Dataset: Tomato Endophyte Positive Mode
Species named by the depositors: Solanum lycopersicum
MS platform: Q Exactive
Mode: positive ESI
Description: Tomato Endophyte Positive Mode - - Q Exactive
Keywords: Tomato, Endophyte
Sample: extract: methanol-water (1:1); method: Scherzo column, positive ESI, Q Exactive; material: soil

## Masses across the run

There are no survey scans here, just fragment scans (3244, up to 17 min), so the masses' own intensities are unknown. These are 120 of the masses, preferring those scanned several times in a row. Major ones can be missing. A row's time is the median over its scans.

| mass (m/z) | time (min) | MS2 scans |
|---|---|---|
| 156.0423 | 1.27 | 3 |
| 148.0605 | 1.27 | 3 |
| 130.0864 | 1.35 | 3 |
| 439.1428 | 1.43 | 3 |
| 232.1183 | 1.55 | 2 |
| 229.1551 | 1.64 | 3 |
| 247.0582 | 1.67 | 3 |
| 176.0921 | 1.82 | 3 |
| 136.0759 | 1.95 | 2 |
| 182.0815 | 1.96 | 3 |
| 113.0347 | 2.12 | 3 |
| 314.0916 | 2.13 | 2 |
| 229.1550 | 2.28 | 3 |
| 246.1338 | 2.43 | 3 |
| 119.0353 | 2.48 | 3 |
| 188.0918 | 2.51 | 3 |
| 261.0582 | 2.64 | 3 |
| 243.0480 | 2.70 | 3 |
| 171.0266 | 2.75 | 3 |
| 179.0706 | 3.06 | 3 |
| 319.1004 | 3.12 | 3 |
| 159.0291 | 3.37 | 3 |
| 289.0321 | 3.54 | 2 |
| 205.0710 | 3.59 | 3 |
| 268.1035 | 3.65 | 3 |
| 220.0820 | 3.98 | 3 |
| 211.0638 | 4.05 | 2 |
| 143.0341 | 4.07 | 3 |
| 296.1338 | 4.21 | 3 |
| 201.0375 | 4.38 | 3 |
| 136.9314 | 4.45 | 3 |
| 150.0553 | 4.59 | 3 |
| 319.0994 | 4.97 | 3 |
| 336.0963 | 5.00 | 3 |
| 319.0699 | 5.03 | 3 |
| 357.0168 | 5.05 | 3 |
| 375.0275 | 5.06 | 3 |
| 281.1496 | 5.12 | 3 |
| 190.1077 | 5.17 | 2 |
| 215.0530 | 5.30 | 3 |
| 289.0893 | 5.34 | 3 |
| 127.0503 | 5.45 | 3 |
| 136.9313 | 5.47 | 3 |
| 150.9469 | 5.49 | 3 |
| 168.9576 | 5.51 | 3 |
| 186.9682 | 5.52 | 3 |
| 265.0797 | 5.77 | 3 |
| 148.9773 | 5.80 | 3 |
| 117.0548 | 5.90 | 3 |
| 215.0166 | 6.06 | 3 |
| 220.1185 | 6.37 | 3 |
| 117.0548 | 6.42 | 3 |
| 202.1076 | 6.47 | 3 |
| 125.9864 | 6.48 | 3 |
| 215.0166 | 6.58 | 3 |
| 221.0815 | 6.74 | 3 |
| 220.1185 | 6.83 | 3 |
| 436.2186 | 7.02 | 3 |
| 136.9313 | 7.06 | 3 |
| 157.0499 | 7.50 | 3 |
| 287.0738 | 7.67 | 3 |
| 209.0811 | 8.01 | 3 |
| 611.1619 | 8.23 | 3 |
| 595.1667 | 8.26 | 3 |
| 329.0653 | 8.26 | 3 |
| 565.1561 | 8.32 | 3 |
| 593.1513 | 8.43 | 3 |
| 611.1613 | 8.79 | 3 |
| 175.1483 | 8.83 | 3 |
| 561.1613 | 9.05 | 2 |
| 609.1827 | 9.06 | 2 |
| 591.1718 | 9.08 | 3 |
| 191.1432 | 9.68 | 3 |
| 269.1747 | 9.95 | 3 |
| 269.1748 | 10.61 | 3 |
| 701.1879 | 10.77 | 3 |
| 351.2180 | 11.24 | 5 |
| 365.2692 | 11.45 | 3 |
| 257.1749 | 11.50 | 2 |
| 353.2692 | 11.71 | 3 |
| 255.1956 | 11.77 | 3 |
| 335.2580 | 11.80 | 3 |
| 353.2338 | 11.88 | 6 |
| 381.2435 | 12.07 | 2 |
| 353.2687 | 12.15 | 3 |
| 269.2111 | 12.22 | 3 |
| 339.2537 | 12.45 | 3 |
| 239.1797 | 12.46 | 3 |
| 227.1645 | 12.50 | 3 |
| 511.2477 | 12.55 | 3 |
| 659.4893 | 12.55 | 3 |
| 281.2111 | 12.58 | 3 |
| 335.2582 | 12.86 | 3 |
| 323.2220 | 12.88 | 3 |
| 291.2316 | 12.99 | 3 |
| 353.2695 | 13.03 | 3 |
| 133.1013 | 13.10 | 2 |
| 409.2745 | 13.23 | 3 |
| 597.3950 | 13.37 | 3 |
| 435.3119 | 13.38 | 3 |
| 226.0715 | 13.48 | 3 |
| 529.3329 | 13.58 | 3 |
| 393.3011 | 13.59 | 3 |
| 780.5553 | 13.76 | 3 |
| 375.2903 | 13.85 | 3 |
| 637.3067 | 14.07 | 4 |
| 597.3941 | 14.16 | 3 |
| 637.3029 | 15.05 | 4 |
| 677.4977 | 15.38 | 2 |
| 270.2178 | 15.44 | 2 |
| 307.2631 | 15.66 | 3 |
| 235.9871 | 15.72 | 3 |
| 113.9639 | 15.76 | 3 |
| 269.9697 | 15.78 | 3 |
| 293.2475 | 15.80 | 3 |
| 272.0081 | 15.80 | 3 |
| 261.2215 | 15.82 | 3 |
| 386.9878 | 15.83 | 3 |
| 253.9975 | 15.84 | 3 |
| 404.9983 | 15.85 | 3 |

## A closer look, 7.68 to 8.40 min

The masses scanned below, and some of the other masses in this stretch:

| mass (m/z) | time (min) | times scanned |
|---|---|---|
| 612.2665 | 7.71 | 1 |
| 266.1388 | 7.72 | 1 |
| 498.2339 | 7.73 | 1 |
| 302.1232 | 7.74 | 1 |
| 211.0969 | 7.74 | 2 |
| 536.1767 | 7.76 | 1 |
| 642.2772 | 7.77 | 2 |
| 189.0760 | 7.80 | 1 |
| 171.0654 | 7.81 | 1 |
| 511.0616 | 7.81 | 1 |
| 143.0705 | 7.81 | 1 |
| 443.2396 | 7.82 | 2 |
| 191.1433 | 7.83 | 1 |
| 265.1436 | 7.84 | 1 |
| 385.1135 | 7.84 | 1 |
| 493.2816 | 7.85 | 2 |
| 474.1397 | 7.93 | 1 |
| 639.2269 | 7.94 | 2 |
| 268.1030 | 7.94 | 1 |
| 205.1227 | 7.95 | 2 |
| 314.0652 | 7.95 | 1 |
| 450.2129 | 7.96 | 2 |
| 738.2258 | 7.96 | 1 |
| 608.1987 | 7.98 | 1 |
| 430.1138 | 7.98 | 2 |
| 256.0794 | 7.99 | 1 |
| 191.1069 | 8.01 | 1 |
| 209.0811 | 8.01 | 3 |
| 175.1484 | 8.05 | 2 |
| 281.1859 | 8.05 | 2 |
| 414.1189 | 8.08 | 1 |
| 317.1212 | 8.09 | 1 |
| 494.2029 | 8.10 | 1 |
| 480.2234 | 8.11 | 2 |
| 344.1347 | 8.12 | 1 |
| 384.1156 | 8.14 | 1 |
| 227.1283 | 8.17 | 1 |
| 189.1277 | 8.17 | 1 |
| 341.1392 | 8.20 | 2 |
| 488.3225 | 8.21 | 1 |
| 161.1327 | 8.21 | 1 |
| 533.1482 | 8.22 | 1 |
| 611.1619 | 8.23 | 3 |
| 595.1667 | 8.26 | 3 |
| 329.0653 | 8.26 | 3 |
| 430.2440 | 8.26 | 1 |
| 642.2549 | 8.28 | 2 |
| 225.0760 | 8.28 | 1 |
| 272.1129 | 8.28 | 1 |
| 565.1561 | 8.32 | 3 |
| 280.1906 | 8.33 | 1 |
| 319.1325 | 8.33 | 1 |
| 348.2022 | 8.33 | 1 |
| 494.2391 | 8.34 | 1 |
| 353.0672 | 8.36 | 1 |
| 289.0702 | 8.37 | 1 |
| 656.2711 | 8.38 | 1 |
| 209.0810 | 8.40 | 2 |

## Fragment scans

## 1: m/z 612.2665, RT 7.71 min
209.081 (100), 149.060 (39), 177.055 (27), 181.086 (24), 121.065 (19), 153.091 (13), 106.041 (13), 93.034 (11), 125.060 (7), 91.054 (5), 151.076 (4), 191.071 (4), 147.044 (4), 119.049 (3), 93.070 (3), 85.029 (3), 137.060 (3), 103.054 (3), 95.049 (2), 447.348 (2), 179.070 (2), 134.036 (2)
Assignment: Ion C29H42NO13+, likely [M+NH4]+ of C29H38O13; structure open. (p = 0.99).
Fragment ions:
91.054 = C7H7+
93.034 = C6H5O+
106.041 = C7H6O+•
121.065 = C8H9O+
125.060 = C7H9O2+
149.060 = C9H9O2+
153.091 = C9H13O2+
177.055 = C10H9O3+
181.086 = C10H13O3+
209.081 = C11H13O4+

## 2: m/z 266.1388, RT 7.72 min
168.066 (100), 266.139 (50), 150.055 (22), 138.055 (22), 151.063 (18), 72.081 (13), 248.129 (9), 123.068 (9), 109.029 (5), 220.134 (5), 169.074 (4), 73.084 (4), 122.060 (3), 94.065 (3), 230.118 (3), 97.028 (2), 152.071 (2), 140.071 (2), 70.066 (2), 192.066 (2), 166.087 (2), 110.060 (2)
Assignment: The ion is C14H20NO4+. (p = 1.00). Likely class: Pyridines and derivatives.
Fragment ions:
72.081 = C4H10N+
109.029 = C6H5O2+
138.055 = C7H8NO2+
150.055 = C8H8NO2+
151.063 = C8H9NO2+•
168.066 = C8H10NO3+ loss of C6H10O
220.134 = C13H18NO2+ loss of CH2O2
248.129 = C14H18NO3+ loss of H2O
266.139 = precursor

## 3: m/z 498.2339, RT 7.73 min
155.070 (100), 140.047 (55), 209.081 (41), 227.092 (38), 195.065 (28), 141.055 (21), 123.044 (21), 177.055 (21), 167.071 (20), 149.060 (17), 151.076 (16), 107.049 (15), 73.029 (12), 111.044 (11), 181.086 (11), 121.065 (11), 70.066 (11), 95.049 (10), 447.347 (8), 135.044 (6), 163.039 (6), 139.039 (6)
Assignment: Ion C24H36NO10+, likely [M+NH4]+ of C24H32O10; structure open. (p = 0.99).
Fragment ions:
73.029 = C3H5O2+
95.049 = C6H7O+
107.049 = C7H7O+
111.044 = C6H7O2+
121.065 = C8H9O+
123.044 = C7H7O2+
135.044 = C8H7O2+
139.039 = C7H7O3+
140.047 = C7H8O3+•
141.055 = C7H9O3+
149.060 = C9H9O2+
151.076 = C9H11O2+
155.070 = C8H11O3+
163.039 = C9H7O3+
167.071 = C9H11O3+
177.055 = C10H9O3+
181.086 = C10H13O3+
195.065 = C10H11O4+
209.081 = C11H13O4+
227.092 = C11H15O5+

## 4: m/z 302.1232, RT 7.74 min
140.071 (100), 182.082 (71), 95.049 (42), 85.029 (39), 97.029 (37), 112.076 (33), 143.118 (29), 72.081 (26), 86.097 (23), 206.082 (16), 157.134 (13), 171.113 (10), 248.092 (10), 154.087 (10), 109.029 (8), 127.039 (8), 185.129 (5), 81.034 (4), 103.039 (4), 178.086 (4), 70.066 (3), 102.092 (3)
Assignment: The ion is C13H20NO7+. (p = 1.00).
Fragment ions:
72.081 = C4H10N+
81.034 = C5H5O+
85.029 = C4H5O2+
86.097 = C5H12N+
95.049 = C6H7O+
97.029 = C5H5O2+
103.039 = C4H7O3+
109.029 = C6H5O2+
112.076 = C6H10NO+
127.039 = C6H7O3+
140.071 = C7H10NO2+
154.087 = C8H12NO2+
182.082 = C9H12NO3+
206.082 = C11H12NO3+
248.092 = C13H14NO4+ loss of 3 H2O

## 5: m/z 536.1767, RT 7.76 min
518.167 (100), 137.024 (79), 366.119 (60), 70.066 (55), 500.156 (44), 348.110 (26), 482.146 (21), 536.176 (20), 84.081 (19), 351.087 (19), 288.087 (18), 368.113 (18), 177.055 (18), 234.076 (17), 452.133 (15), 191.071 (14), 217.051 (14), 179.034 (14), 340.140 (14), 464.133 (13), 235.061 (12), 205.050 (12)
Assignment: Ion C25H30NO12+, likely [M+H]+ of C25H29NO12; structure open. (p = 0.99).
Fragment ions:
70.066 = C4H8N+
84.081 = C5H10N+
137.024 = C7H5O3+
177.055 = C10H9O3+
179.034 = C9H7O4+
191.071 = C11H11O3+
205.050 = C11H9O4+
217.051 = C12H9O4+
234.076 = C12H12NO4+
235.061 = C12H11O5+
288.087 = C15H14NO5+
340.140 = C16H22NO7+
366.119 = C17H20NO8+
368.113 = C20H18NO6+
464.133 = C25H22NO8+
482.146 = C25H24NO9+ loss of 3 H2O
500.156 = C25H26NO10+ loss of 2 H2O
518.167 = C25H28NO11+ loss of H2O
536.176 = precursor

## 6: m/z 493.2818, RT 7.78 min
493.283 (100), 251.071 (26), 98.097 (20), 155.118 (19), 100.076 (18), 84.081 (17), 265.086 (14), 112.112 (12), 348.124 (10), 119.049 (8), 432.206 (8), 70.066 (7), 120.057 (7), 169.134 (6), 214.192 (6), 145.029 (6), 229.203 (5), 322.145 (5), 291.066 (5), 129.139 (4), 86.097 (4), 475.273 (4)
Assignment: Ion C28H37N4O4+, likely [M+H]+ of C28H36N4O4; structure open. (p = 0.97).
Fragment ions:
70.066 = C4H8N+
84.081 = C5H10N+
86.097 = C5H12N+
98.097 = C6H12N+
100.076 = C5H10NO+
112.112 = C7H14N+
119.049 = C8H7O+
120.057 = C8H8O+•
129.139 = C7H17N2+
145.029 = C9H5O2+
155.118 = C8H15N2O+
169.134 = C9H17N2O+
214.192 = C11H24N3O+
229.203 = C11H25N4O+
251.071 = C16H11O3+
265.086 = C17H13O3+
291.066 = C18H11O4+
322.145 = C20H20NO3+
348.124 = C21H18NO4+
432.206 = C26H28N2O4+•
475.273 = C28H35N4O3+ loss of H2O
493.283 = precursor
Ranked candidates for C28H36N4O4 [M+H]+:
0.28 O=C1C2c3cc(ccc3OC2c2ccc(O)cc2)C2CC(O)=NCCCN1CCCCNCCCN2
0.17 O=C1CC2NCCCNCCCCN(CCCN1)C(=O)C=Cc1ccc(O)c(c1)Oc1ccc2cc1
0.05 O=C1CC2NCCCCNCCCN(CCCN1)C(=O)C1c3cc2ccc3OC1c1ccc(O)cc1
0.04 O=C1CC2NCCCNCCCCN(CCCN1)C(=O)C1c3c(cccc32)OC1c1ccc(O)cc1
0.46 something else

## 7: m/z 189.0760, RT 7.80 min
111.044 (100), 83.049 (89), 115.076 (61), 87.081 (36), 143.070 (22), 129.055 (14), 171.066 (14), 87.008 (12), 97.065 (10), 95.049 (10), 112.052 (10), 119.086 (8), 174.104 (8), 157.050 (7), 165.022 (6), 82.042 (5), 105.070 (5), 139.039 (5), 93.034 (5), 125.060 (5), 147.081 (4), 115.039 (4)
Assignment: The ion is C8H13O5+. (p = 1.00).
Fragment ions:
83.049 = C5H7O+
87.008 = C3H3O3+
87.081 = C5H11O+
93.034 = C6H5O+
95.049 = C6H7O+ loss of C2H6O4
97.065 = C6H9O+ loss of C2H4O4
111.044 = C6H7O2+ loss of C2H6O3
115.039 = C5H7O3+ loss of C3H6O2
115.076 = C6H11O2+ loss of C2H2O3
125.060 = C7H9O2+ loss of CH2O2 + H2O
129.055 = C6H9O3+ loss of C2H4O2
139.039 = C7H7O3+
143.070 = C7H11O3+ loss of CH2O2
157.050 = C7H9O4+ loss of CH4O
171.066 = C8H11O4+ loss of H2O

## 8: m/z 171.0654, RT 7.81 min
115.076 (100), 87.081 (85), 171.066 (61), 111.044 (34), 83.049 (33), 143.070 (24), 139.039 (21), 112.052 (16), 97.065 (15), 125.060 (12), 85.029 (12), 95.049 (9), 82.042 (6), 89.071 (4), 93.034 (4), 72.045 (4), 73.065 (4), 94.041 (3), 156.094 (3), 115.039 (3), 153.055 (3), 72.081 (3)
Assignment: Ion C8H11O4+, likely [M+H]+ of C8H10O4; structure open. (p = 0.92).
Fragment ions:
83.049 = C5H7O+ loss of C3H4O3
85.029 = C4H5O2+ loss of C4H6O2
87.081 = C5H11O+ loss of C3O3
95.049 = C6H7O+ loss of C2H4O3
97.065 = C6H9O+ loss of C2H2O3
111.044 = C6H7O2+ loss of C2H4O2
115.076 = C6H11O2+ loss of C2O2
125.060 = C7H9O2+ loss of CH2O2
139.039 = C7H7O3+ loss of CH4O
143.070 = C7H11O3+ loss of CO
171.066 = precursor
Ranked candidates for C8H10O4 [M+H]+:
0.07 COC1=C(C)C(=CCO)OC1=O (in silico)
0.05 3-methoxy-2,4-dimethyl-5-oxofuran-2-carbaldehyde, COC1=C(C)C(=O)OC1(C)C=O
0.05 CC=C1OC(=O)C(OC)=C1OC (in silico)
0.83 something else

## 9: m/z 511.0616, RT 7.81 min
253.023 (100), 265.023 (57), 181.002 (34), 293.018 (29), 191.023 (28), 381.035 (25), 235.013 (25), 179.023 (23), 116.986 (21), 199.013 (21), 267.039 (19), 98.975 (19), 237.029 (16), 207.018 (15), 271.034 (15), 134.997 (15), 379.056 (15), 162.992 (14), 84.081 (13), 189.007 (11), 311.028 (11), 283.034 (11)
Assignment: Small ions: 84.081 C5H10N+.

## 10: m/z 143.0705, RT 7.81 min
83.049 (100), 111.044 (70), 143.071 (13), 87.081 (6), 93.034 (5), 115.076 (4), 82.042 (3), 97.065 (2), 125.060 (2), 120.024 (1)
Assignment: The ion is C7H11O3+. (p = 1.00).
Fragment ions:
83.049 = C5H7O+ loss of C2H4O2
87.081 = C5H11O+ loss of C2O2
93.034 = C6H5O+
111.044 = C6H7O2+ loss of CH4O
143.071 = precursor

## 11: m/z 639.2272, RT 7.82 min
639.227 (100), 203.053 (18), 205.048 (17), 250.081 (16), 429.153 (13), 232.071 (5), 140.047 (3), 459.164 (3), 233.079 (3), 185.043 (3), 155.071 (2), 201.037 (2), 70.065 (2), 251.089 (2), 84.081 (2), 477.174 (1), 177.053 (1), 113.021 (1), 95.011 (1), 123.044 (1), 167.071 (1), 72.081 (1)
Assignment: Ion C28H40NaO15+, likely [M+Na]+ of C28H40O15; structure open. (p = 1.00).
Fragment ions:
95.011 = C3H4NaO2+
113.021 = C3H6NaO3+
123.044 = C7H7O2+
140.047 = C7H8O3+•
155.071 = C8H11O3+
167.071 = C9H11O3+
177.053 = C8H10NaO3+
185.043 = C6H10NaO5+
201.037 = C6H10NaO6+
203.053 = C6H12NaO6+
205.048 = C9H10NaO4+
232.071 = C11H13NaO4+•
233.079 = C11H14NaO4+
250.081 = C11H15NaO5+•
251.089 = C11H16NaO5+
429.153 = C21H26NaO8+
459.164 = C22H28NaO9+
477.174 = C22H30NaO10+
639.227 = precursor

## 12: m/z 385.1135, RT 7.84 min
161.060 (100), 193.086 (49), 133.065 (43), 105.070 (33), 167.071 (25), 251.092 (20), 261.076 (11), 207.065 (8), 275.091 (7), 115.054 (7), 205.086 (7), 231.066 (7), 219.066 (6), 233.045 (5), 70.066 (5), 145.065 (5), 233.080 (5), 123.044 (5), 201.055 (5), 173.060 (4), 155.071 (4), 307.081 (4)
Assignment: The ion is C17H21O10+. (p = 0.99).
Fragment ions:
105.070 = C8H9+
115.054 = C9H7+
123.044 = C7H7O2+
133.065 = C9H9O+
145.065 = C10H9O+
161.060 = C10H9O2+
167.071 = C9H11O3+
193.086 = C11H13O3+
201.055 = C12H9O3+
205.086 = C12H13O3+
207.065 = C11H11O4+
219.066 = C12H11O4+
231.066 = C13H11O4+
233.045 = C12H9O5+
233.080 = C13H13O4+
251.092 = C13H15O5+
261.076 = C14H13O5+
275.091 = C15H15O5+

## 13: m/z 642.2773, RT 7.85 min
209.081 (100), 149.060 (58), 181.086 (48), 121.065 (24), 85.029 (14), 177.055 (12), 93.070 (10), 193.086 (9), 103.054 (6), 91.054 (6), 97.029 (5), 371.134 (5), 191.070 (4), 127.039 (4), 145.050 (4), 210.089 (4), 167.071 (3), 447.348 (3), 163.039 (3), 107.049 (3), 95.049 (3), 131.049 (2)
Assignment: Ion C30H44NO14+, likely [M+NH4]+ of C30H40O14; structure open. (p = 0.98).
Fragment ions:
85.029 = C4H5O2+
91.054 = C7H7+
93.070 = C7H9+
97.029 = C5H5O2+
103.054 = C8H7+
121.065 = C8H9O+
149.060 = C9H9O2+
177.055 = C10H9O3+
181.086 = C10H13O3+
191.070 = C11H11O3+
193.086 = C11H13O3+
209.081 = C11H13O4+
371.134 = C17H23O9+

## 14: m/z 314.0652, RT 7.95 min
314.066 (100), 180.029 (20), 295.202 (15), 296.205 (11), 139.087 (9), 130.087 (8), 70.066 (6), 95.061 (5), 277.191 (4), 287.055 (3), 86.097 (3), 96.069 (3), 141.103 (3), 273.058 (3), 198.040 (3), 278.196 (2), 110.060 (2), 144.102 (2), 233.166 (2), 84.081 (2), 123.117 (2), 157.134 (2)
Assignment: Ion formula probably C16H12NO6+. Possibly formed in the source.

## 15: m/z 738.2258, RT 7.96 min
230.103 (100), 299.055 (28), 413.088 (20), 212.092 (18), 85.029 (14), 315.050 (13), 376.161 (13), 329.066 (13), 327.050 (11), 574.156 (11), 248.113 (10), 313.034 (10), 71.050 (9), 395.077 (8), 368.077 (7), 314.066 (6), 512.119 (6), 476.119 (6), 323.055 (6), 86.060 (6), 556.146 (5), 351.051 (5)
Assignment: Ion C33H40NO18+, likely [M+H]+ of C33H39NO18; structure open. (p = 0.80).
Fragment ions:
71.050 = C4H7O+
85.029 = C4H5O2+
86.060 = C4H8NO+
212.092 = C10H14NO4+
230.103 = C10H16NO5+
248.113 = C10H18NO6+
299.055 = C16H11O6+
313.034 = C16H9O7+
314.066 = C16H12NO6+
315.050 = C16H11O7+
323.055 = C18H11O6+
327.050 = C17H11O7+
329.066 = C17H13O7+
351.051 = C19H11O7+
368.077 = C19H14NO7+
376.161 = C16H26NO9+
395.077 = C21H15O8+
413.088 = C21H17O9+
476.119 = C22H22NO11+
512.119 = C25H22NO11+
556.146 = C27H26NO12+
574.156 = C27H28NO13+

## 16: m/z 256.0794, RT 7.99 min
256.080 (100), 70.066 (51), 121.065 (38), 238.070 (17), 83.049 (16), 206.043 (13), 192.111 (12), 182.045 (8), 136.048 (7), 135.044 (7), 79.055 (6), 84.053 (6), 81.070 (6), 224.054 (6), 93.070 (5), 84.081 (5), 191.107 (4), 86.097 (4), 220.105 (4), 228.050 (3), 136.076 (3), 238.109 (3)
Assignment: Ion formula probably C9H15NNaO6+. Another ion of the same compound would help confirm this. (p = 0.52).
Fragment ions:
70.066 = C4H8N+
79.055 = C6H7+
81.070 = C6H9+
83.049 = C5H7O+
84.081 = C5H10N+
86.097 = C5H12N+
93.070 = C7H9+
121.065 = C8H9O+
135.044 = C8H7O2+
136.076 = C8H10NO+
182.045 = C8H8NO4+
224.054 = C8H11NNaO5+ loss of CH4O
238.070 = C9H13NNaO5+ loss of H2O
256.080 = precursor

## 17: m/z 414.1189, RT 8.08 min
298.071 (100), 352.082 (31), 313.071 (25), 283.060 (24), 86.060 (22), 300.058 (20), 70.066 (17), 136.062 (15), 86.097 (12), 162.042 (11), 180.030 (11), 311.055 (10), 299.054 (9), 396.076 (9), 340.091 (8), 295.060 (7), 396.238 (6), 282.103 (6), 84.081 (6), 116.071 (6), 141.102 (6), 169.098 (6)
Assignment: Ion formula probably C21H20NO8+. (p = 0.51).
Fragment ions:
70.066 = C4H8N+
84.081 = C5H10N+
86.060 = C4H8NO+
86.097 = C5H12N+
116.071 = C5H10NO2+
180.030 = C8H6NO4+
283.060 = C16H11O5+
295.060 = C17H11O5+
298.071 = C16H12NO5+
299.054 = C16H11O6+
311.055 = C17H11O6+
313.071 = C17H13O6+
352.082 = C19H14NO6+ loss of C2H6O2

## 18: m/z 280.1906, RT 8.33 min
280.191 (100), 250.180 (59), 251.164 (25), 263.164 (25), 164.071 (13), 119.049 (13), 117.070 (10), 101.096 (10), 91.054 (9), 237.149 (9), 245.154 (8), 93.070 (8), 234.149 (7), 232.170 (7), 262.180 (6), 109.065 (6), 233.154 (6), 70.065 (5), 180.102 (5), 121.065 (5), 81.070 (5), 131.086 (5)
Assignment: The ion is C16H26NO3+. (p = 0.93).
Fragment ions:
70.065 = C4H8N+
81.070 = C6H9+
91.054 = C7H7+
93.070 = C7H9+
101.096 = C6H13O+
109.065 = C7H9O+
117.070 = C9H9+
119.049 = C8H7O+
121.065 = C8H9O+
131.086 = C10H11+
164.071 = C9H10NO2+
180.102 = C10H14NO2+
232.170 = C15H22NO+ loss of CH4O2
233.154 = C15H21O2+ loss of CH5NO
234.149 = C14H20NO2+ loss of C2H6O
237.149 = C14H21O3+ loss of C2H5N
245.154 = C16H21O2+ loss of H2O + NH3
250.180 = C15H24NO2+ loss of CH2O
251.164 = C15H23O3+ loss of CH3N
262.180 = C16H24NO2+ loss of H2O
263.164 = C16H23O3+ loss of NH3
280.191 = precursor

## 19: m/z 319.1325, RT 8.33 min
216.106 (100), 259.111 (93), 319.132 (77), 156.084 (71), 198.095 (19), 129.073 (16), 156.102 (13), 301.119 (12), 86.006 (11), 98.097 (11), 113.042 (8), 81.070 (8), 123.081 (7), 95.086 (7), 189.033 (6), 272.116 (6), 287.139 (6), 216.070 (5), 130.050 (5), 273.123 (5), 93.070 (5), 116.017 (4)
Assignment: Ion C13H23N2O5S+, likely [M+H]+ of C13H22N2O5S; structure open. (p = 0.95). Likely class: Carboxylic acids and derivatives.
Fragment ions:
81.070 = C6H9+
86.006 = C3H4NS+
93.070 = C7H9+
95.086 = C7H11+
98.097 = C6H12N+
113.042 = C6H9S+
116.017 = C4H6NOS+
123.081 = C8H11O+
129.073 = C7H13S+
130.050 = C5H8NO3+
156.084 = C8H14NS+
156.102 = C8H14NO2+
189.033 = C6H9N2O3S+
198.095 = C10H16NOS+
216.070 = C9H14NO3S+
216.106 = C10H18NO2S+
259.111 = C11H19N2O3S+ loss of C2H4O2
319.132 = precursor

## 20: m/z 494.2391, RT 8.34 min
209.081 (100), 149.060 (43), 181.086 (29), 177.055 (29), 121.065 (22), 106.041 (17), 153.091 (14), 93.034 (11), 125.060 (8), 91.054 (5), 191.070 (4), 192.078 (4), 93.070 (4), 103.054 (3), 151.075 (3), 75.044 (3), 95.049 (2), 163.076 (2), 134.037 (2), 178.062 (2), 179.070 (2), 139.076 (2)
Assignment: Ion C25H36NO9+, likely [M+NH4]+ of C25H32O9; structure open. (p = 0.98).
Fragment ions:
91.054 = C7H7+
93.034 = C6H5O+
106.041 = C7H6O+•
121.065 = C8H9O+
125.060 = C7H9O2+
149.060 = C9H9O2+
153.091 = C9H13O2+
177.055 = C10H9O3+
181.086 = C10H13O3+
191.070 = C11H11O3+
209.081 = C11H13O4+
Ranked candidates for C25H32O9 [M+NH4]+:
0.12 COc1cc(C(OC(C)=O)C(C)Oc2c(OC)cc(C=CCO)cc2OC)cc(OC)c1OC
0.88 something else

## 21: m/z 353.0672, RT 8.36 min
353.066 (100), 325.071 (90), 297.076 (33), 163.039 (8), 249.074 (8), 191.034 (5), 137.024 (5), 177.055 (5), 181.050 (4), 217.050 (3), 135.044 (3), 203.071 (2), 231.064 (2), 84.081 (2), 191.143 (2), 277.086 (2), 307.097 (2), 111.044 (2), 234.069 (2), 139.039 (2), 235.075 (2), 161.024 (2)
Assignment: Ion formula probably C19H13O7+. Possibly formed in the source. (p = 0.68).
Fragment ions:
137.024 = C7H5O3+
163.039 = C9H7O3+
191.034 = C10H7O4+
297.076 = C17H13O5+ loss of C2O2
325.071 = C18H13O6+ loss of CO
353.066 = precursor

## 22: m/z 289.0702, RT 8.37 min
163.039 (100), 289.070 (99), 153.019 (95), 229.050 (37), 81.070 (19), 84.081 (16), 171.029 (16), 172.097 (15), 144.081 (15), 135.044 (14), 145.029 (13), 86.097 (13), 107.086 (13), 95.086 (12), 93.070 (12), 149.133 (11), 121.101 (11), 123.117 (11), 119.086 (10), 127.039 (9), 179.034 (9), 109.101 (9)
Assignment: Precursor loses C2H4O2 to 229.050. Small ions: 172.097 C8H14NO3+, 171.029 C7H7O5+, 127.039 C6H7O3+, 119.086 C9H11+, 107.086 C8H11+, 95.086 C7H11+, 93.070 C7H9+, 86.097 C5H12N+, 84.081 C5H10N+, 81.070 C6H9+. Often a marker: 84.081 (lysine or pipecolate immonium); isomers are possible.

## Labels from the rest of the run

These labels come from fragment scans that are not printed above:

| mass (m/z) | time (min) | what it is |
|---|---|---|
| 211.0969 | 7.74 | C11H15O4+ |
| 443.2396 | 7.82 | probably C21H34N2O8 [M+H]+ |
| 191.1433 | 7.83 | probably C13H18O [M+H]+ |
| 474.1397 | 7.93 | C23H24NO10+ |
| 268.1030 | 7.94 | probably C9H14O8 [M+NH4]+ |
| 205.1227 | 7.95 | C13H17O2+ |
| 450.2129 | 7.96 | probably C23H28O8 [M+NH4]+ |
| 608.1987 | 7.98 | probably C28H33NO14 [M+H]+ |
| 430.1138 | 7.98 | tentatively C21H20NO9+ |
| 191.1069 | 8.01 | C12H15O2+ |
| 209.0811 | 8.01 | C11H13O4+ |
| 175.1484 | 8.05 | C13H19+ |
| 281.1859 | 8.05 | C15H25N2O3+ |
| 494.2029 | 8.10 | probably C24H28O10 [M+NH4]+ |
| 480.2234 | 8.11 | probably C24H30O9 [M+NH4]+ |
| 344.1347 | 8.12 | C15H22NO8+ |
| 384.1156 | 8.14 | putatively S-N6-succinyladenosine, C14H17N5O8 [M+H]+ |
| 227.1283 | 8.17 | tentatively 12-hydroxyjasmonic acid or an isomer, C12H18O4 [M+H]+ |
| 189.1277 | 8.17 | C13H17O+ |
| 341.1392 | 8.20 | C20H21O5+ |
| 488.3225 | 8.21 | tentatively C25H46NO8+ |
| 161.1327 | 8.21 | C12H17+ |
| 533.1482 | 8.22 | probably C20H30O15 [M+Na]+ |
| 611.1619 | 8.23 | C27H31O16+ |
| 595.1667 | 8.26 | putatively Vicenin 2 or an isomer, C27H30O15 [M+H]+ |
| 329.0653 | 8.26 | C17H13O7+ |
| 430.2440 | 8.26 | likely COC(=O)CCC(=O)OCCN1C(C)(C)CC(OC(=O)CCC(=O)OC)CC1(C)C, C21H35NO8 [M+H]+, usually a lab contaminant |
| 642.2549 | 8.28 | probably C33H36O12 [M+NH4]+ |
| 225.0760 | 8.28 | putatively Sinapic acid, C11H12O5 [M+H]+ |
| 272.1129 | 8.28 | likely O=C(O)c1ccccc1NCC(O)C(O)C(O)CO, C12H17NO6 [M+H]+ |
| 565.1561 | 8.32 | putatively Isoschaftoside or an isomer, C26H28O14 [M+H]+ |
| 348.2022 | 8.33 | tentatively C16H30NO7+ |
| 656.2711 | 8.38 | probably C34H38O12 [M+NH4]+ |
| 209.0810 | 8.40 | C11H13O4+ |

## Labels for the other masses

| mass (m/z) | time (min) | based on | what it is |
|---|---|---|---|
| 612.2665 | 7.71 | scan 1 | probably C29H38O13 [M+NH4]+ |
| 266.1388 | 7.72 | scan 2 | C14H20NO4+ |
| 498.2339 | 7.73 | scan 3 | probably C24H32O10 [M+NH4]+ |
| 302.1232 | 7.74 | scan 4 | C13H20NO7+ |
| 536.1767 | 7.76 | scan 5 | probably C25H29NO12 [M+H]+ |
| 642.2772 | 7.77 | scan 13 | probably C30H40O14 [M+NH4]+ |
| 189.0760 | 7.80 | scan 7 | C8H13O5+ |
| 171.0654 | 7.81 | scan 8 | probably C8H10O4 [M+H]+ |
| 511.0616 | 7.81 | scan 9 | unlabelled |
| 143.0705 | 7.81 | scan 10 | C7H11O3+ |
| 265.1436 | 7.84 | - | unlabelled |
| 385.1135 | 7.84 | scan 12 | C17H21O10+ |
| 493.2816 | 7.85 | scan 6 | probably C28H36N4O4 [M+H]+ |
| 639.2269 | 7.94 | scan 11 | probably C28H40O15 [M+Na]+ |
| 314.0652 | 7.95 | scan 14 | tentatively C16H12NO6+ |
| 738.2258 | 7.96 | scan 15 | probably C33H39NO18 [M+H]+ |
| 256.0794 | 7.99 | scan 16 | tentatively C9H15NNaO6+ |
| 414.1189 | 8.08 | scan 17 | tentatively C21H20NO8+ |
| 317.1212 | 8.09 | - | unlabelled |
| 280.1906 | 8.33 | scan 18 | C16H26NO3+ |
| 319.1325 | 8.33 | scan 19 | probably C13H22N2O5S [M+H]+ |
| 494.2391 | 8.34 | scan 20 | probably C25H32O9 [M+NH4]+ |
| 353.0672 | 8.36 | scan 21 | tentatively C19H13O7+ |
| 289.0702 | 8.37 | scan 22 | unlabelled |